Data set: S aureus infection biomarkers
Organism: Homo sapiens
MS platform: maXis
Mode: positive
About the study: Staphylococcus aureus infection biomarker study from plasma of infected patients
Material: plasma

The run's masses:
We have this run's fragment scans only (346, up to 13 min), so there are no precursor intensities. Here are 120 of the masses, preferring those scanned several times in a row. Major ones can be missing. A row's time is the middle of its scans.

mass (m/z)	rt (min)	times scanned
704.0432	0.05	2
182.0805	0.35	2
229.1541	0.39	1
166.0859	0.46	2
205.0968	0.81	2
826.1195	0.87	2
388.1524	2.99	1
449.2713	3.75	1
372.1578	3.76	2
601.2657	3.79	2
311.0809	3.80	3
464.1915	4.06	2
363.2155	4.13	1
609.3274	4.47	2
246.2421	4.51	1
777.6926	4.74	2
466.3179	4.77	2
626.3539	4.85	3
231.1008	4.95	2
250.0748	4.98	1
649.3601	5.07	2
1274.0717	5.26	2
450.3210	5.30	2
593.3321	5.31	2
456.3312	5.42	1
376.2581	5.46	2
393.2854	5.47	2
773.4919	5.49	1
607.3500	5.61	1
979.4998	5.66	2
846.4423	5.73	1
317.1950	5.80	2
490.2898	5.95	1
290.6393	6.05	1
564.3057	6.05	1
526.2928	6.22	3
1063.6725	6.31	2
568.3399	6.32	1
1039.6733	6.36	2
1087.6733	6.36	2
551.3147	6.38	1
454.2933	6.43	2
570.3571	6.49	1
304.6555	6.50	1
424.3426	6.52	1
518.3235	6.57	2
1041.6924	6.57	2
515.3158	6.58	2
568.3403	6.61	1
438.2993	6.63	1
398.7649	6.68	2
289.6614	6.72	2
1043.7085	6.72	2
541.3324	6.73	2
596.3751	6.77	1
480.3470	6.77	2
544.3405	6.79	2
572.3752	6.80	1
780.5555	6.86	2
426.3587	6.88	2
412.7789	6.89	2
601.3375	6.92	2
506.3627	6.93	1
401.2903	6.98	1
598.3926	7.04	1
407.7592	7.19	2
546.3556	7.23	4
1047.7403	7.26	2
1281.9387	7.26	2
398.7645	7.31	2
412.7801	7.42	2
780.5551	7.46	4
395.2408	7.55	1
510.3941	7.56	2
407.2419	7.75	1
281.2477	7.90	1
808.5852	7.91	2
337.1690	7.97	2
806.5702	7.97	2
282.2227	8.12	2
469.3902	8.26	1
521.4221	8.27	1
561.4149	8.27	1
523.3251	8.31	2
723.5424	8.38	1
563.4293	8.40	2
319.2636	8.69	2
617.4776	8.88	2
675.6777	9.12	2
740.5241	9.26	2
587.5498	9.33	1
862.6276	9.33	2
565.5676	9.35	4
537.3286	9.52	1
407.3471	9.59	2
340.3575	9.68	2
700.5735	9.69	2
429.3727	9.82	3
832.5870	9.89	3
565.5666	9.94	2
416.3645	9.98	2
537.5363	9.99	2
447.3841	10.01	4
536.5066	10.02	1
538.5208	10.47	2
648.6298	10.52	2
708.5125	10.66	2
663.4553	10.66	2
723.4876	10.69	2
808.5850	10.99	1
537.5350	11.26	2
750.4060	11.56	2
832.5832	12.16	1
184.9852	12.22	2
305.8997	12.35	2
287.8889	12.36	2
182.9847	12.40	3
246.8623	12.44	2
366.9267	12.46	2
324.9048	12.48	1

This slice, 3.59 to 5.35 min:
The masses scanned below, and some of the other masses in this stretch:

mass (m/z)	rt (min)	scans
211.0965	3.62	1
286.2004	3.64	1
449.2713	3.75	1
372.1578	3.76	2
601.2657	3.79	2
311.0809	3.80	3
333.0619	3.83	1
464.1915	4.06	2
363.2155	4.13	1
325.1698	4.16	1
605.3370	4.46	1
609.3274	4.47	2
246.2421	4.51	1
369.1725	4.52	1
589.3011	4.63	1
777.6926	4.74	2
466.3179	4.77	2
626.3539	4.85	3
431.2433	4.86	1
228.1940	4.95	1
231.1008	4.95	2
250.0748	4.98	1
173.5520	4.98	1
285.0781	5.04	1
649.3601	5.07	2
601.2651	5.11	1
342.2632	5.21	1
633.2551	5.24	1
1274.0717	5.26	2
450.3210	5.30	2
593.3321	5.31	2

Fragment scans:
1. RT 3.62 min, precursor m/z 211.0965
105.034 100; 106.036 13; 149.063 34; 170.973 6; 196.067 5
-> Ion formula probably C11H15O4+. This spectrum alone may not be enough to confirm it. (p = 0.67).
Peak formulas, by exact mass:
  m/z 105.034 C7H5O+ loss of C4H10O3
Candidates for C11H14O4 [M+H]+, with the chance of each:
  2-(2-Hydroxyethoxy)ethyl benzoate, O=C(OCCOCCO)c1ccccc1, p=43%
  other, p=57%

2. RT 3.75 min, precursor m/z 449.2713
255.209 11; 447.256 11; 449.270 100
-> The ion is C29H37O4+. A better scan would help confirm this.

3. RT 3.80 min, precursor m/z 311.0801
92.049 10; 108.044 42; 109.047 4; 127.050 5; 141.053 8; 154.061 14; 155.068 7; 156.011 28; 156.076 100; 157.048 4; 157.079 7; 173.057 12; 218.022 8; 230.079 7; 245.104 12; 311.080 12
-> [M+H]+ of C12H14N4O4S, probably Sulfadimethoxine, COc1cc(NS(=O)(=O)c2ccc(N)cc2)nc(OC)n1. (p = 0.79). Likely class: Benzene and substituted derivatives.
Peak formulas, by exact mass:
  m/z 92.049 C6H6N+ (piece *c1ccc(N)cc1)
  m/z 108.044 C6H6NO+
  m/z 127.050 C5H7N2O2+ loss of C7H8N2O2S
  m/z 154.061 C6H8N3O2+ (piece *Nc1cc(OC)nc(OC)n1)
  m/z 156.011 C6H6NO2S+ (piece *S(=O)(=O)c1ccc(N)cc1)
  m/z 156.076 C6H10N3O2+ (piece *Nc1cc(OC)nc(OC)n1)
  m/z 173.057 C6H9N2O4+ loss of C6H6N2S
  m/z 245.104 C12H13N4O2+ loss of H2O2S
  m/z 311.080 precursor
Candidates for C12H14N4O4S [M+H]+, with the chance of each:
  Sulfadimethoxine, COc1cc(NS(=O)(=O)c2ccc(N)cc2)nc(OC)n1, p=79%
  sulphamoprine, COc1cc(OC)nc(NS(=O)(=O)c2ccc(N)cc2)n1, p=9%
  Sulfadoxine, COc1ncnc(NS(=O)(=O)c2ccc(N)cc2)c1OC, p=5%
  other, p=7%

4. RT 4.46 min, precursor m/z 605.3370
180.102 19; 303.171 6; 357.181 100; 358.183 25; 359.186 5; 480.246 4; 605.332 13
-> C34H45N4O6+; most likely C34H44N4O6 as [M+H]+. No structure assigned. (p = 0.77). Likely class: Tetrapyrroles and derivatives.
Peak formulas, by exact mass:
  m/z 180.102 C10H14NO2+
  m/z 480.246 C27H34N3O5+ loss of C7H11NO
  m/z 605.332 precursor
Candidates for C34H44N4O6 [M+H]+, with the chance of each:
  C=CC1=C(C)C(Cc2[nH]c(CC3N=C(CC4NC(=O)C(C)C4=CC)C(C)=C3CCC(=O)O)c(CCC(=O)OC)c2C)NC1=O, p=14%
  other, p=86%

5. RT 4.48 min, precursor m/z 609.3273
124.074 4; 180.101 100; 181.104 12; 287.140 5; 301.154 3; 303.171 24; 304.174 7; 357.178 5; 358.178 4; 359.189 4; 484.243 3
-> C33H45N4O7+; most likely C33H44N4O7 as [M+H]+. No structure assigned. (p = 0.85). Likely class: Tetrapyrroles and derivatives.
Peak formulas, by exact mass:
  m/z 180.101 C10H14NO2+

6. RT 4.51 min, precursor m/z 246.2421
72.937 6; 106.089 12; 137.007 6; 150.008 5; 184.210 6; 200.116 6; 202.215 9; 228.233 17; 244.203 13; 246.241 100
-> C14H32NO2+; most likely C14H31NO2 as [M+H]+. No structure assigned.

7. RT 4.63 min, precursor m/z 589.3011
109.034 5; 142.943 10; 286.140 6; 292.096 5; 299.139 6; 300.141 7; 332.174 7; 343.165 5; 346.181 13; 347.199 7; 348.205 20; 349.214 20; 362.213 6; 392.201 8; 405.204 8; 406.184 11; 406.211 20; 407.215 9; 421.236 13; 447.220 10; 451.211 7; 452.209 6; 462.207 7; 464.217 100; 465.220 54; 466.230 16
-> C33H41N4O6+; most likely C33H40N4O6 as [M+H]+. No structure assigned. (p = 0.83). Likely class: Tetrapyrroles and derivatives.
Peak formulas, by exact mass:
  m/z 286.140 C12H20N3O5+
  m/z 292.096 C18H14NO3+
  m/z 299.139 C17H19N2O3+
  m/z 332.174 C21H22N3O+
  m/z 346.181 C23H24NO2+
  m/z 348.205 C22H26N3O+
  m/z 362.213 C24H28NO2+
  m/z 392.201 C28H26NO+ loss of C5H15N3O5
  m/z 406.211 C24H28N3O3+ loss of C9H13NO3
  m/z 451.211 C27H31O6+ loss of C6H10N4
  m/z 452.209 C26H30NO6+ loss of C7H11N3
  m/z 462.207 C31H28NO3+
  m/z 465.220 C30H29N2O3+
  m/z 466.230 C26H32N3O5+ loss of C7H9NO
Candidates for C33H40N4O6 [M+H]+, with the chance of each:
  CC=C1C(=CC2=NC(=Cc3[nH]c(CC4NC(=O)C(CC)=C4C)c(C)c3CCC(=O)O)C(CCC(=O)O)=C2C)NC(=O)C1C (in silico), p=13%
  other, p=87%

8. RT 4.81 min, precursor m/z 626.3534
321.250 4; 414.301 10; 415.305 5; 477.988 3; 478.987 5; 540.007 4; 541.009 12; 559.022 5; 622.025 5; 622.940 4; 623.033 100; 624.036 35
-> The ion is C32H52NO11+. Some main peaks are unassigned, so the spectrum may be mixed.

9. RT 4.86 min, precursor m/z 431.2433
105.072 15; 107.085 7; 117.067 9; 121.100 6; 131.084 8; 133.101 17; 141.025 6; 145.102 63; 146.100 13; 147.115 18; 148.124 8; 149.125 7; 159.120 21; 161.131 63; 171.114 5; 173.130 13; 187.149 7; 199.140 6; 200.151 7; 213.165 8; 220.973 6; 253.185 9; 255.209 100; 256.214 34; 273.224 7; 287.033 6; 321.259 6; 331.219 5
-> [M+H-2H2O]+ of C25H38O8; probably Androsterone glucuronide, CC12CCC3C(CCC4CC(OC5OC(C(=O)O)C(O)C(O)C5O)CCC43C)C1CCC2=O or a near isomer. (p = 0.79). Likely class: Steroids and steroid derivatives.
Peak formulas, by exact mass:
  m/z 105.072 C8H9+
  m/z 107.085 C8H11+
  m/z 121.100 C9H13+
  m/z 131.084 C10H11+
  m/z 133.101 C10H13+
  m/z 145.102 C11H13+
  m/z 147.115 C11H15+
  m/z 161.131 C12H17+
  m/z 173.130 C13H17+
  m/z 187.149 C14H19+
  m/z 213.165 C16H21+
  m/z 255.209 C19H27+ loss of C6H8O6

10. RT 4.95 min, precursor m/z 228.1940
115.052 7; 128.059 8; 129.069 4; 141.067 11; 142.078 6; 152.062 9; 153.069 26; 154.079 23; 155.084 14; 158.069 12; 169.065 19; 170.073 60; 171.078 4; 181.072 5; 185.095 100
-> Ion formula probably C13H26NO2+. Some main peaks are unassigned, so the spectrum may be mixed.

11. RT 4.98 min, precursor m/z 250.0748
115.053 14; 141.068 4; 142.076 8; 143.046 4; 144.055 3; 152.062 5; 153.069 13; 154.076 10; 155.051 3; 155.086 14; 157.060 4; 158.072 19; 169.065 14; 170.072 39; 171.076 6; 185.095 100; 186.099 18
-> Ranked ion formulas (unconfirmed): C12H13ClN3O+, score 0.23.

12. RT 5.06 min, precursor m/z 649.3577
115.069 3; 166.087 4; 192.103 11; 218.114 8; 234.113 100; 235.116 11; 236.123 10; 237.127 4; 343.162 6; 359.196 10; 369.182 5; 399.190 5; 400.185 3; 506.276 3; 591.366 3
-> Ion formula probably C33H54NaO11+. Another ion of the same compound would help confirm this. Some main peaks are unassigned, so the spectrum may be mixed.

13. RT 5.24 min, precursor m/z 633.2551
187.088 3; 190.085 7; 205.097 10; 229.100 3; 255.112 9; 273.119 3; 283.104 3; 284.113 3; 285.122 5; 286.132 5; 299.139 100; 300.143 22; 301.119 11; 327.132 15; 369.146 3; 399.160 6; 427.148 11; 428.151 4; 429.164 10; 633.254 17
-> Ion formula probably C33H37N4O9+. This spectrum alone may not be enough to confirm it. (p = 0.54).
Peak formulas, by exact mass:
  m/z 190.085 C11H12NO2+
  m/z 205.097 C11H13N2O2+
  m/z 255.112 C15H15N2O2+
  m/z 286.132 C19H16N3+
  m/z 299.139 C17H19N2O3+
  m/z 301.119 C16H17N2O4+
  m/z 399.160 C26H23O4+
  m/z 633.254 precursor

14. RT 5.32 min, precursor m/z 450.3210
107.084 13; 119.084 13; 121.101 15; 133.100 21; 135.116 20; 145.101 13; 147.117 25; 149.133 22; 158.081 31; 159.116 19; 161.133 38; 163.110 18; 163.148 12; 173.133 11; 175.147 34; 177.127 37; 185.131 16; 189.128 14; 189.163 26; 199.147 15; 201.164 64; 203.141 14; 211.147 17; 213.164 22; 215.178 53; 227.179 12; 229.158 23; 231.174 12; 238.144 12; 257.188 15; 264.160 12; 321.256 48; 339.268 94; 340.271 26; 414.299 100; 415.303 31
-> [M+H]+ of C26H43NO5, probably Glycoursodeoxycholic acid, CC(CCC(=O)NCC(=O)O)C1CCC2C3C(O)CC4CC(O)CCC4(C)C3CCC12C. (p = 0.83). Likely class: Steroids and steroid derivatives.
Peak formulas, by exact mass:
  m/z 107.084 C8H11+
  m/z 119.084 C9H11+
  m/z 121.101 C9H13+
  m/z 133.100 C10H13+
  m/z 135.116 C10H15+
  m/z 145.101 C11H13+
  m/z 147.117 C11H15+
  m/z 149.133 C11H17+
  m/z 158.081 C7H12NO3+ (piece *C(C)CCC(=O)NCC(=O)O)
  m/z 159.116 C12H15+
  m/z 161.133 C12H17+
  m/z 163.110 C11H15O+
  m/z 163.148 C12H19+
  m/z 173.133 C13H17+
  m/z 175.147 C13H19+
  m/z 177.127 C12H17O+
  m/z 185.131 C14H17+
  m/z 189.128 C13H17O+
  m/z 189.163 C14H21+
  m/z 199.147 C15H19+
  m/z 201.164 C15H21+
  m/z 203.141 C14H19O+
  m/z 211.147 C16H19+
  m/z 213.164 C16H21+
  m/z 215.178 C16H23+
  m/z 227.179 C17H23+
  m/z 229.158 C16H21O+
  m/z 231.174 C16H23O+
  m/z 238.144 C13H20NO3+
  m/z 257.188 C18H25O+ loss of C8H19NO4
  m/z 264.160 C15H22NO3+ loss of C11H22O2
  m/z 321.256 C24H33+
  m/z 339.268 C24H35O+
  m/z 414.299 C26H40NO3+ loss of 2 H2O
Candidates for C26H43NO5 [M+H]+, with the chance of each:
  Glycoursodeoxycholic acid, CC(CCC(=O)NCC(=O)O)C1CCC2C3C(O)CC4CC(O)CCC4(C)C3CCC12C, p=83%
  glycodeoxycholic acid, CC(CCC(=O)NCC(=O)O)C1CCC2C3CCC4CC(O)CCC4(C)C3CC(O)C12C, p=3%
  other, p=14%

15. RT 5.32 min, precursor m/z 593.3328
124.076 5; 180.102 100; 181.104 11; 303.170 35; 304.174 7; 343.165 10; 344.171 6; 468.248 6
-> Tentatively Urobilinogen, CCC1=C(C)C(Cc2[nH]c(Cc3[nH]c(CC4NC(=O)C(C)=C4CC)c(C)c3CCC(=O)O)c(CCC(=O)O)c2C)NC1=O (C33H44N4O6, [M+H]+). (p = 0.65). Likely class: Tetrapyrroles and derivatives.
Peak formulas, by exact mass:
  m/z 124.076 C7H10NO+
  m/z 180.102 C10H14NO2+
  m/z 303.170 C17H23N2O3+
  m/z 343.165 C19H23N2O4+
Candidates for C33H44N4O6 [M+H]+, with the chance of each:
  Urobilinogen, CCC1=C(C)C(Cc2[nH]c(Cc3[nH]c(CC4NC(=O)C(C)=C4CC)c(C)c3CCC(=O)O)c(CCC(=O)O)c2C)NC1=O, p=65%
  CCC1=C(C)C(Cc2[nH]c(Cc3[nH]c(CC4NC(=O)C(CC)=C4C)c(C)c3CCC(=O)O)c(CCC(=O)O)c2C)NC1=O, p=6%
  other, p=29%

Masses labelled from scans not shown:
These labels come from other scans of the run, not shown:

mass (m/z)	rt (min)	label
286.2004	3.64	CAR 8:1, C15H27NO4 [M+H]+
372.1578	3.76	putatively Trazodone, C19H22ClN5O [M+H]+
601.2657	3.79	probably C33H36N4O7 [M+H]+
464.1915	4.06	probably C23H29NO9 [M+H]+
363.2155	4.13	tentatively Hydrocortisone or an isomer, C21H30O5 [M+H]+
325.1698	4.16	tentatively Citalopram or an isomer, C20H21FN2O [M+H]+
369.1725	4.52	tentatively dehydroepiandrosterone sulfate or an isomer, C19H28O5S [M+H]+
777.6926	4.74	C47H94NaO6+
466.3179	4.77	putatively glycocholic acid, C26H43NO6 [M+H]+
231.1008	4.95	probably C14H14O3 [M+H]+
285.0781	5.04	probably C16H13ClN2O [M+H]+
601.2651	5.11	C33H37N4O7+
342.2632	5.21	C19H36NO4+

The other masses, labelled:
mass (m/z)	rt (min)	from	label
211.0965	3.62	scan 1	tentatively C11H15O4+
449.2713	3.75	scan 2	probably C29H37O4+
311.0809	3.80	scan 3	likely Sulfadimethoxine, C12H14N4O4S [M+H]+, often an added standard
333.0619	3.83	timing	probably [M+Na]+ of the molecule that gives 311.0809 (likely Sulfadimethoxine), often an added standard
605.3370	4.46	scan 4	probably C34H44N4O6 [M+H]+
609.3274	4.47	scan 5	probably C33H44N4O7 [M+H]+
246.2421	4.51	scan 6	probably C14H31NO2 [M+H]+
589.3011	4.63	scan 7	probably C33H40N4O6 [M+H]+
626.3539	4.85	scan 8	probably C32H52NO11+ (the spectrum may be mixed)
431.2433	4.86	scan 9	likely Androsterone glucuronide or an isomer, C25H38O8 [M+H-2H2O]+
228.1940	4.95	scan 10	tentatively C13H26NO2+ (the spectrum may be mixed)
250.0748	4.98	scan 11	no label
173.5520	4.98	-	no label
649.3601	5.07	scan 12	tentatively C33H54NaO11+ (the spectrum may be mixed)
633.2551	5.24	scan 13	tentatively C33H37N4O9+
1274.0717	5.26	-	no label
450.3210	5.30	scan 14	likely Glycoursodeoxycholic acid, C26H43NO5 [M+H]+
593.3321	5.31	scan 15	tentatively Urobilinogen, C33H44N4O6 [M+H]+

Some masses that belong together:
- At 3.80 min, 2 masses probably come from one molecule, likely Sulfadimethoxine (C12H14N4O4S), often an added standard: 311.0809 [M+H]+ and 333.0619 [M+Na]+.